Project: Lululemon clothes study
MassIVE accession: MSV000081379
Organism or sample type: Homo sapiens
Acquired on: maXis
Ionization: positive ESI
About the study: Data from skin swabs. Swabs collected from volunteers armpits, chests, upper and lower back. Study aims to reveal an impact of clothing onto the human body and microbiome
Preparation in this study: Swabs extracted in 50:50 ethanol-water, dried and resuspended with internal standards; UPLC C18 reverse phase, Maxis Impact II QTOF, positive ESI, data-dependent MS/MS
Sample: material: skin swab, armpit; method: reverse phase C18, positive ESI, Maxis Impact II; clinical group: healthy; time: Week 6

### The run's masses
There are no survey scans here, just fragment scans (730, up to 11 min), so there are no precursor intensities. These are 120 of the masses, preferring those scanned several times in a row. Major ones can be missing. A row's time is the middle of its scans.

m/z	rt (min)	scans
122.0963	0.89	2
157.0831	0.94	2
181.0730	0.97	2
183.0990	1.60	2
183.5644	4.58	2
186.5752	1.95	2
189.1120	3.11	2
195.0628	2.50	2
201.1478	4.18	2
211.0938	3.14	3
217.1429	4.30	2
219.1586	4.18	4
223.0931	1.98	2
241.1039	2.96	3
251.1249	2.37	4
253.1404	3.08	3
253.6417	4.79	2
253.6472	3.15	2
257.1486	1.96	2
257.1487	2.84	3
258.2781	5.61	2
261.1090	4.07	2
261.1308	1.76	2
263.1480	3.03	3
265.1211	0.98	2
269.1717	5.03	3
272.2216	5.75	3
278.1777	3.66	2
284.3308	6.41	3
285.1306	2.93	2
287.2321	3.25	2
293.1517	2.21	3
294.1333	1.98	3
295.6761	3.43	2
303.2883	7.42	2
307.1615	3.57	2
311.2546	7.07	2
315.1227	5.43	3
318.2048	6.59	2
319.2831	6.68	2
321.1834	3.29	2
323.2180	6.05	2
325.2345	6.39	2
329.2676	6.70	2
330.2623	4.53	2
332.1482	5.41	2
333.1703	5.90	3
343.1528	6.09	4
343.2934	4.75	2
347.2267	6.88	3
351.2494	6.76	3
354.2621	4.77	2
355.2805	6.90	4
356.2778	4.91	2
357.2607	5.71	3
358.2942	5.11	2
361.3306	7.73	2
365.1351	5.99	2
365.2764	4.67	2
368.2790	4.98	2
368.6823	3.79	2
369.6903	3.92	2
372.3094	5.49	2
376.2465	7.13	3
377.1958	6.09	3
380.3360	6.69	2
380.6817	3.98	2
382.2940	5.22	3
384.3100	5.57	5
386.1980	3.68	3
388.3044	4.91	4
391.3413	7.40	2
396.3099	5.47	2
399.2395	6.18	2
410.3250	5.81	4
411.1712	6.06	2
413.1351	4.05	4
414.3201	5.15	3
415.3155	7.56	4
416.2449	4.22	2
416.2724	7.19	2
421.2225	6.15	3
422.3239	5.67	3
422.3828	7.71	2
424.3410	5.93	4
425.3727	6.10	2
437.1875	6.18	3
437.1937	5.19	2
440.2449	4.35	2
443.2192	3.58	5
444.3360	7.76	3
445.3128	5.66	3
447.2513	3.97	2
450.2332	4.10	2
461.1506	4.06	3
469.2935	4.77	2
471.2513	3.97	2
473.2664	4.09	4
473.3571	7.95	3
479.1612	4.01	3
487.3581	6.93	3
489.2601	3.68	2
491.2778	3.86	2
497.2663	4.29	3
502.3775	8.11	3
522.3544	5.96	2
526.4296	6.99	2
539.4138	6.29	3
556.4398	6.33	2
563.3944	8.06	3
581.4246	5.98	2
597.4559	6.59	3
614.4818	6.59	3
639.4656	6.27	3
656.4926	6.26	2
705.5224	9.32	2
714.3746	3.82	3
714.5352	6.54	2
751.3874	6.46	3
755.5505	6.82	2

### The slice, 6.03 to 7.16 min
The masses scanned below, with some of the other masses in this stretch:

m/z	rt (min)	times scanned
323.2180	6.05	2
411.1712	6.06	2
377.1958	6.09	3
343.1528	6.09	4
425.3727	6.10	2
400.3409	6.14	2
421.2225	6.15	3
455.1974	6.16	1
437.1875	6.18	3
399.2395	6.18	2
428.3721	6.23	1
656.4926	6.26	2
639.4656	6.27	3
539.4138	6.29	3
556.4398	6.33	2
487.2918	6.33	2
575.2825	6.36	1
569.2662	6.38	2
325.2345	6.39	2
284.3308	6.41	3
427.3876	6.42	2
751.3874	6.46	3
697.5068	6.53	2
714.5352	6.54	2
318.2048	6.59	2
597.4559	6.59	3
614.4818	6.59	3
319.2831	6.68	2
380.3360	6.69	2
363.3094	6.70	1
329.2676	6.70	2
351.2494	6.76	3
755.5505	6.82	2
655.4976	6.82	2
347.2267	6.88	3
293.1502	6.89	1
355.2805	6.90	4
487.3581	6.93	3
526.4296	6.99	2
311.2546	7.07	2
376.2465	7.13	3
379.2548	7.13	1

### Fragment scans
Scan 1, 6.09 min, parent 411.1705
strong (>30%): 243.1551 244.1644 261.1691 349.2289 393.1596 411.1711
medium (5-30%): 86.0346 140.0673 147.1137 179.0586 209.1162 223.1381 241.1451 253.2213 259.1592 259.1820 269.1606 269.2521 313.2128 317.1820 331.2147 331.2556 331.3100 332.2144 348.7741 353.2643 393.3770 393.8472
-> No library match. No formula scored well. Precursor loses H2O to 393.1596, SO3 to 331.2147.

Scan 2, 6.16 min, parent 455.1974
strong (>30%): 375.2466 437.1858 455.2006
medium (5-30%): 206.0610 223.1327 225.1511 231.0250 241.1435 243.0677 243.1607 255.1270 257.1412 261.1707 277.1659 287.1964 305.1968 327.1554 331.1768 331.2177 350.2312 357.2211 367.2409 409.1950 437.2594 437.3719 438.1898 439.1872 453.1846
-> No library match. Tentative formulas, best first: C18H36N2O7PS+, score 0.10. Precursor loses H2O to 437.1858, H3PO4 to 357.2211.

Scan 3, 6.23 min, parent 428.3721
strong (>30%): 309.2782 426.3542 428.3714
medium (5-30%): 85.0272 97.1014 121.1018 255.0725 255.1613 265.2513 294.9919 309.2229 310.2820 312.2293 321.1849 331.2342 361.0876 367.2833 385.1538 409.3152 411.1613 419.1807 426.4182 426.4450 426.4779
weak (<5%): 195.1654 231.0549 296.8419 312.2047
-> Tentative composition C25H50NO4+.

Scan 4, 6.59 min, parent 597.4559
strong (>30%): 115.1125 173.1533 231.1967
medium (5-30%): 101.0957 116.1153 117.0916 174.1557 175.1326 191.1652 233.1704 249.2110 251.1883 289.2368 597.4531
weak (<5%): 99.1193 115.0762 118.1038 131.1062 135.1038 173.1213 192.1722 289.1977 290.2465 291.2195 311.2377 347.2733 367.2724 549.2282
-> C31H65O10+; most likely C31H64O10 as [M+H]+. No structure assigned. Estimated probability 0.84.
Possible structures for C31H64O10 [M+H]+ (probability):
  CCCCOC(C)COC(C)COC(C)COC(C)COC(C)COC(C)COC(C)COC(C)COC(C)CO: 0.16
  CCCCOCC(C)OCC(C)OCC(C)OCC(C)OCC(C)OCC(C)OCC(C)OCC(C)OCC(C)O: 0.15
  other: 0.69
Assigned peaks:
  597.4531: C31H65O10+ (precursor)
  367.2724: C18H39O7+
  291.2195: C15H31O5+
  289.2368: C16H33O4+
  251.1883: C12H27O5+
  231.1967: C13H27O3+
  191.1652: C10H23O3+
  175.1326: C9H19O3+
  173.1533: C10H21O2+
  131.1062: C7H15O2+
  117.0916: C6H13O2+
  115.1125: C7H15O+
  101.0957: C6H13O+

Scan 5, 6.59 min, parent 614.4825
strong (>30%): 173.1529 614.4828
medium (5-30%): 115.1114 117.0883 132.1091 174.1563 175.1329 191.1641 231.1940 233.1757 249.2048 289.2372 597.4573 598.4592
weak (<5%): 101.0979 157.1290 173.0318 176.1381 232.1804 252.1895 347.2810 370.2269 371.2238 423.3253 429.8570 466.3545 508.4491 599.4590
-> Comes out with scan 4, and together they fit one molecule, C31H64O10, as [M+H]+ there and [M+NH4]+ here. So this ion is probably C31H68NO10+.
Possible structures for C31H64O10 [M+NH4]+ (probability):
  CCCCOCC(C)OCC(C)OCC(C)OCC(C)OCC(C)OCC(C)OCC(C)OCC(C)OCC(C)O: 0.23
  CCCCOC(C)COC(C)COC(C)COC(C)COC(C)COC(C)COC(C)COC(C)COC(C)CO: 0.15
  COCCOCC(C)OCC(C)OCC(C)OCC(C)OCC(C)OCC(C)OCC(C)OCC(C)OCC(C)C: 0.04
  other: 0.58
Assigned peaks:
  614.4828: C31H68NO10+ (precursor)
  597.4573: C31H65O10+
  371.2238: C16H35O9+
  289.2372: C16H33O4+
  249.2048: C13H29O4+
  233.1757: C12H25O4+
  231.1940: C13H27O3+
  191.1641: C10H23O3+
  175.1329: C9H19O3+
  173.1529: C10H21O2+
  115.1114: C7H15O+
  101.0979: C6H13O+

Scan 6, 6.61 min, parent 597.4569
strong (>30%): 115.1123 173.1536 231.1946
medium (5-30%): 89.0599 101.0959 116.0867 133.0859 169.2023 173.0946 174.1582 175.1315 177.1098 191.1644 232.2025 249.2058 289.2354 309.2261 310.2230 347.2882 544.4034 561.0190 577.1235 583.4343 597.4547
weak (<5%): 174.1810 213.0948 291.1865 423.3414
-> C31H65O10+; most likely C31H64O10 as [M+H]+. No structure assigned. Estimated probability 0.81.
Possible structures for C31H64O10 [M+H]+ (probability):
  CCCCOC(C)COC(C)COC(C)COC(C)COC(C)COC(C)COC(C)COC(C)COC(C)CO: 0.16
  CCCCOCC(C)OCC(C)OCC(C)OCC(C)OCC(C)OCC(C)OCC(C)OCC(C)OCC(C)O: 0.15
  other: 0.69
Assigned peaks:
  597.4547: C31H65O10+ (precursor)
  309.2261: C15H33O6+
  289.2354: C16H33O4+
  249.2058: C13H29O4+
  231.1946: C13H27O3+
  213.0948: C7H17O7+
  191.1644: C10H23O3+
  175.1315: C9H19O3+
  173.1536: C10H21O2+
  173.0946: C12H13O+
  133.0859: C6H13O3+
  115.1123: C7H15O+
  101.0959: C6H13O+
  89.0599: C4H9O2+

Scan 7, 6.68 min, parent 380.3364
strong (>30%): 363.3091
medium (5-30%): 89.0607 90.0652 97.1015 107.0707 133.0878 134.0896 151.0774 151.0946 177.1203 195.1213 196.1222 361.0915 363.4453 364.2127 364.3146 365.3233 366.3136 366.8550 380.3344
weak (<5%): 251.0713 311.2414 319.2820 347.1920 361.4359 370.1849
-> Likely 3,6,9,12-Tetraoxatetracosan-1-ol, CCCCCCCCCCCCOCCOCCOCCOCCO or a close isomer (C20H42O5, [M+NH4]+). A better scan would help confirm this. Estimated probability 0.76.
Assigned peaks:
  380.3344: C20H46NO5+ (precursor)
  363.3091: C20H43O5+
  319.2820: C18H39O4+
  195.1213: C8H19O5+
  107.0707: C4H11O3+
  97.1015: C7H13+

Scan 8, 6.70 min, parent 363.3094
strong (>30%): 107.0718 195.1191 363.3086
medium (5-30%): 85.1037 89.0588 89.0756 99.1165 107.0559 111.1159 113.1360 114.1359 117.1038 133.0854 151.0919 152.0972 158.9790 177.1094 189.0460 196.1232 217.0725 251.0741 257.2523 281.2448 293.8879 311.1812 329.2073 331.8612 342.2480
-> Comes out with scan 7, and together they fit one molecule, C20H42O5, as [M+NH4]+ there and [M+H]+ here. Likely 3,6,9,12-Tetraoxatetracosan-1-ol, CCCCCCCCCCCCOCCOCCOCCOCCO or a close isomer (C20H42O5, [M+H]+). Some main peaks are unassigned, so the spectrum may be mixed.

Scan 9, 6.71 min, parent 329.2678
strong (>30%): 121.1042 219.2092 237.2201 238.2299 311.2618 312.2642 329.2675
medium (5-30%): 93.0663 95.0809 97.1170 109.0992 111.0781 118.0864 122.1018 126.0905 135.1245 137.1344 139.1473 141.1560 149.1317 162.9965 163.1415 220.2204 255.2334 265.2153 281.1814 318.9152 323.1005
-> A weak lead: MG 16:1, C19H36O4, [M+H]+.

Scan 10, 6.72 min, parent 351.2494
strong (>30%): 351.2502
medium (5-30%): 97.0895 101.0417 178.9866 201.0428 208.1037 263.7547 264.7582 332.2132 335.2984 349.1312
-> Elutes with scan 9, and together they fit one molecule, C19H36O4, as [M+H]+ there and [M+Na]+ here. The ion is then C19H36NaO4+.

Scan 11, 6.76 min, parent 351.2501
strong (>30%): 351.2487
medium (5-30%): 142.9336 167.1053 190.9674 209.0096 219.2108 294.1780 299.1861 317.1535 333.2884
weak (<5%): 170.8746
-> Elutes with scan 9, and the two masses fit one molecule, C19H36O4, as [M+H]+ there and [M+Na]+ here. The ion is then C19H36NaO4+.

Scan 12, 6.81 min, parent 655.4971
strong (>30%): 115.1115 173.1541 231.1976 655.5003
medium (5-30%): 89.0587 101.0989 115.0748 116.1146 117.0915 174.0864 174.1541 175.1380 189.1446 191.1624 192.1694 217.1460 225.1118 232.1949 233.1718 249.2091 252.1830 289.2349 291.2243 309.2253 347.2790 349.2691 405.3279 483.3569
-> C34H71O11+; most likely C34H70O11 as [M+H]+. No structure assigned. Estimated probability 0.92. Likely class: Organooxygen compounds.
Possible structures for C34H70O11 [M+H]+ (probability):
  CCCCOC(C)COC(C)COC(C)COC(C)COC(C)COC(C)COC(C)COC(C)COC(C)COC(C)CO: 0.23
  CCCCOCC(C)OCC(C)OCC(C)OCC(C)OCC(C)OCC(C)OCC(C)OCC(C)OCC(C)OCC(C)O (in silico): 0.08
  other: 0.69
Assigned peaks:
  655.5003: C34H71O11+ (precursor)
  483.3569: C24H51O9+
  347.2790: C19H39O5+
  309.2253: C15H33O6+
  289.2349: C16H33O4+
  249.2091: C13H29O4+
  231.1976: C13H27O3+
  225.1118: C12H17O4+
  217.1460: C11H21O4+
  191.1624: C10H23O3+
  173.1541: C10H21O2+
  117.0915: C6H13O2+
  115.1115: C7H15O+
  115.0748: C6H11O2+
  89.0587: C4H9O2+

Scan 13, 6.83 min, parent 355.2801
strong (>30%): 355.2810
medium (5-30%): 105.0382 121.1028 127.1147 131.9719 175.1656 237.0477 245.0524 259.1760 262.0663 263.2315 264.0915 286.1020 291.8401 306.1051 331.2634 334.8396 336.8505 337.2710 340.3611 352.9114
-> Tentative composition C21H39O4+. A better scan would help confirm this. Some main peaks are unassigned, so the spectrum may be mixed.

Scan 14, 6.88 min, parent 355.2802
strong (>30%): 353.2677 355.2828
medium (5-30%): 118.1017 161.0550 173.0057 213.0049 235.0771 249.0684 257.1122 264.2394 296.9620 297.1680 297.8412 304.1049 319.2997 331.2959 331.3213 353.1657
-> Tentative composition C21H39O4+. A better scan would help confirm this. Some main peaks are unassigned, so the spectrum may be mixed.

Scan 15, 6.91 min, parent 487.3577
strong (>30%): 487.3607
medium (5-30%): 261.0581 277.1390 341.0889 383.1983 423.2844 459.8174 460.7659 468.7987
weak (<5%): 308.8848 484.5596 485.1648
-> Tentative composition C25H52NaO7+. This ion alone may not settle the call.

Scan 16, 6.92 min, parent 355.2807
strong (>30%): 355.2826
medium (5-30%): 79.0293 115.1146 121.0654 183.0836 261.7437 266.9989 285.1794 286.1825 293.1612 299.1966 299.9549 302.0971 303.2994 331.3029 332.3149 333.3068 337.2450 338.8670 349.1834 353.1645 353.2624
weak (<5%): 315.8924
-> Tentative composition C21H39O4+. A better scan would help confirm this.

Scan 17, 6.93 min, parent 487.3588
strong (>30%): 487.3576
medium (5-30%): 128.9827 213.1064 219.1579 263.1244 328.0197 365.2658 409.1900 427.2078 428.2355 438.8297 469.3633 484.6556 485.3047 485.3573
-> Tentative composition C25H52NaO7+. This ion alone may not settle the call.

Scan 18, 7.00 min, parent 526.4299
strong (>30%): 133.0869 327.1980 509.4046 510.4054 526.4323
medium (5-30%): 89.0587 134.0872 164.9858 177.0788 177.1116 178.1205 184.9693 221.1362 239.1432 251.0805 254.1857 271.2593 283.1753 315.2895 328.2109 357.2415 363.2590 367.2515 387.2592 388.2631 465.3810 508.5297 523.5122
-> Tentative composition C27H60NO8+. A better scan would help confirm this.

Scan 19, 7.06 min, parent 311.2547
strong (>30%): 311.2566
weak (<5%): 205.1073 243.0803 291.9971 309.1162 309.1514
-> Tentative composition C19H35O3+. A better scan would help confirm this.

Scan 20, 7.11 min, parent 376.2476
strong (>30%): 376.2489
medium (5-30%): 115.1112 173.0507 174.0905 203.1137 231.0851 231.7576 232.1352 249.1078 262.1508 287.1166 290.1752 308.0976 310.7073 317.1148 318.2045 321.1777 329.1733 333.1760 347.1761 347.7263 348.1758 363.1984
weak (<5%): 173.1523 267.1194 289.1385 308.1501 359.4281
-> Tentative composition C22H34NO4+.

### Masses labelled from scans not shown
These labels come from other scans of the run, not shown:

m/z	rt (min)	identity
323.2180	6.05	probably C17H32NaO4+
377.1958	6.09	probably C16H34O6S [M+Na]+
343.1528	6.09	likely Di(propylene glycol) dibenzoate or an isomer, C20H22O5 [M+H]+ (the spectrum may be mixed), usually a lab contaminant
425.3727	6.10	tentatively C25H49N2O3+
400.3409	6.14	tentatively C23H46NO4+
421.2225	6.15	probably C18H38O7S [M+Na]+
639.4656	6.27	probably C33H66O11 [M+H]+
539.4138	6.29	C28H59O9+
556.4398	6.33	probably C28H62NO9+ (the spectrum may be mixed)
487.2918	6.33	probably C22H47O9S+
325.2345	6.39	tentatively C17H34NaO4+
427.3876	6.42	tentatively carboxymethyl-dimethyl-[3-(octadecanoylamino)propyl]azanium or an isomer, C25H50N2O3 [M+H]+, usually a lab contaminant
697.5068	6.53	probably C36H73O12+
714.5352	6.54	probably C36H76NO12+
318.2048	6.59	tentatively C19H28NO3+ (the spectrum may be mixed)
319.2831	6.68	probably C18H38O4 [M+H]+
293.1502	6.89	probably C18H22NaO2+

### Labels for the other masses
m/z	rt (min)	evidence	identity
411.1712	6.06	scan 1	unassigned
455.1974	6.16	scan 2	unassigned
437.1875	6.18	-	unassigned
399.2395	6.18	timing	probably [M+H]+ of the molecule that gives 421.2225 (C18H38O7S)
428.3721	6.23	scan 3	tentatively C25H50NO4+
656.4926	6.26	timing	probably [M+NH4]+ of the molecule that gives 639.4656 (C33H66O11)
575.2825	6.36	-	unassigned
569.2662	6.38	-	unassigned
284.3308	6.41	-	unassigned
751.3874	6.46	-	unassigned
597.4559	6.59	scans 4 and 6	probably C31H64O10 [M+H]+
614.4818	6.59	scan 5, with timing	probably [M+NH4]+ of the molecule that gives 597.4559 (C31H64O10)
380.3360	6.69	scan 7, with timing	probably [M+NH4]+ of the molecule that gives 363.3094 (likely 3,6,9,12-Tetraoxatetracosan-1-ol or an isomer), usually a lab contaminant
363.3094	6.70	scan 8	likely 3,6,9,12-Tetraoxatetracosan-1-ol or an isomer, C20H42O5 [M+H]+ (the spectrum may be mixed), usually a lab contaminant
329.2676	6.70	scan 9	tentatively MG 16:1, C19H36O4 [M+H]+
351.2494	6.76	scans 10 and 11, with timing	probably [M+Na]+ of the molecule that gives 329.2676 (tentatively MG 16:1)
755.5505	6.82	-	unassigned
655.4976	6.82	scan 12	probably C34H70O11 [M+H]+
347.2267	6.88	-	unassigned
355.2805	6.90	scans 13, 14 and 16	tentatively C21H39O4+ (the spectrum may be mixed), in a PEG-type series, so probably a contaminant
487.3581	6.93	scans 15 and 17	tentatively C25H52NaO7+, in a PEG-type series, so probably a contaminant
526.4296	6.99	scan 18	tentatively C27H60NO8+
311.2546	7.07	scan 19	tentatively C19H35O3+, in a PEG-type series, so probably a contaminant
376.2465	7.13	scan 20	tentatively C22H34NO4+
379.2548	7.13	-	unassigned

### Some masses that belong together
- At 6.15 min, 2 masses probably come from one molecule, C18H38O7S: 421.2225 [M+Na]+ and 399.2395 [M+H]+.
- At 6.27 min, 2 masses probably come from one molecule, C33H66O11: 639.4656 [M+H]+ and 656.4926 [M+NH4]+.
- At 6.59 min, 2 masses probably come from one molecule, C31H64O10: 597.4559 [M+H]+ and 614.4818 [M+NH4]+.
- At 6.70 min, 2 masses probably come from one molecule, likely 3,6,9,12-Tetraoxatetracosan-1-ol or an isomer (C20H42O5), usually a lab contaminant: 363.3094 [M+H]+ and 380.3360 [M+NH4]+.
- At 6.70 min, 2 masses probably come from one molecule, tentatively MG 16:1 (C19H36O4): 329.2676 [M+H]+ and 351.2494 [M+Na]+.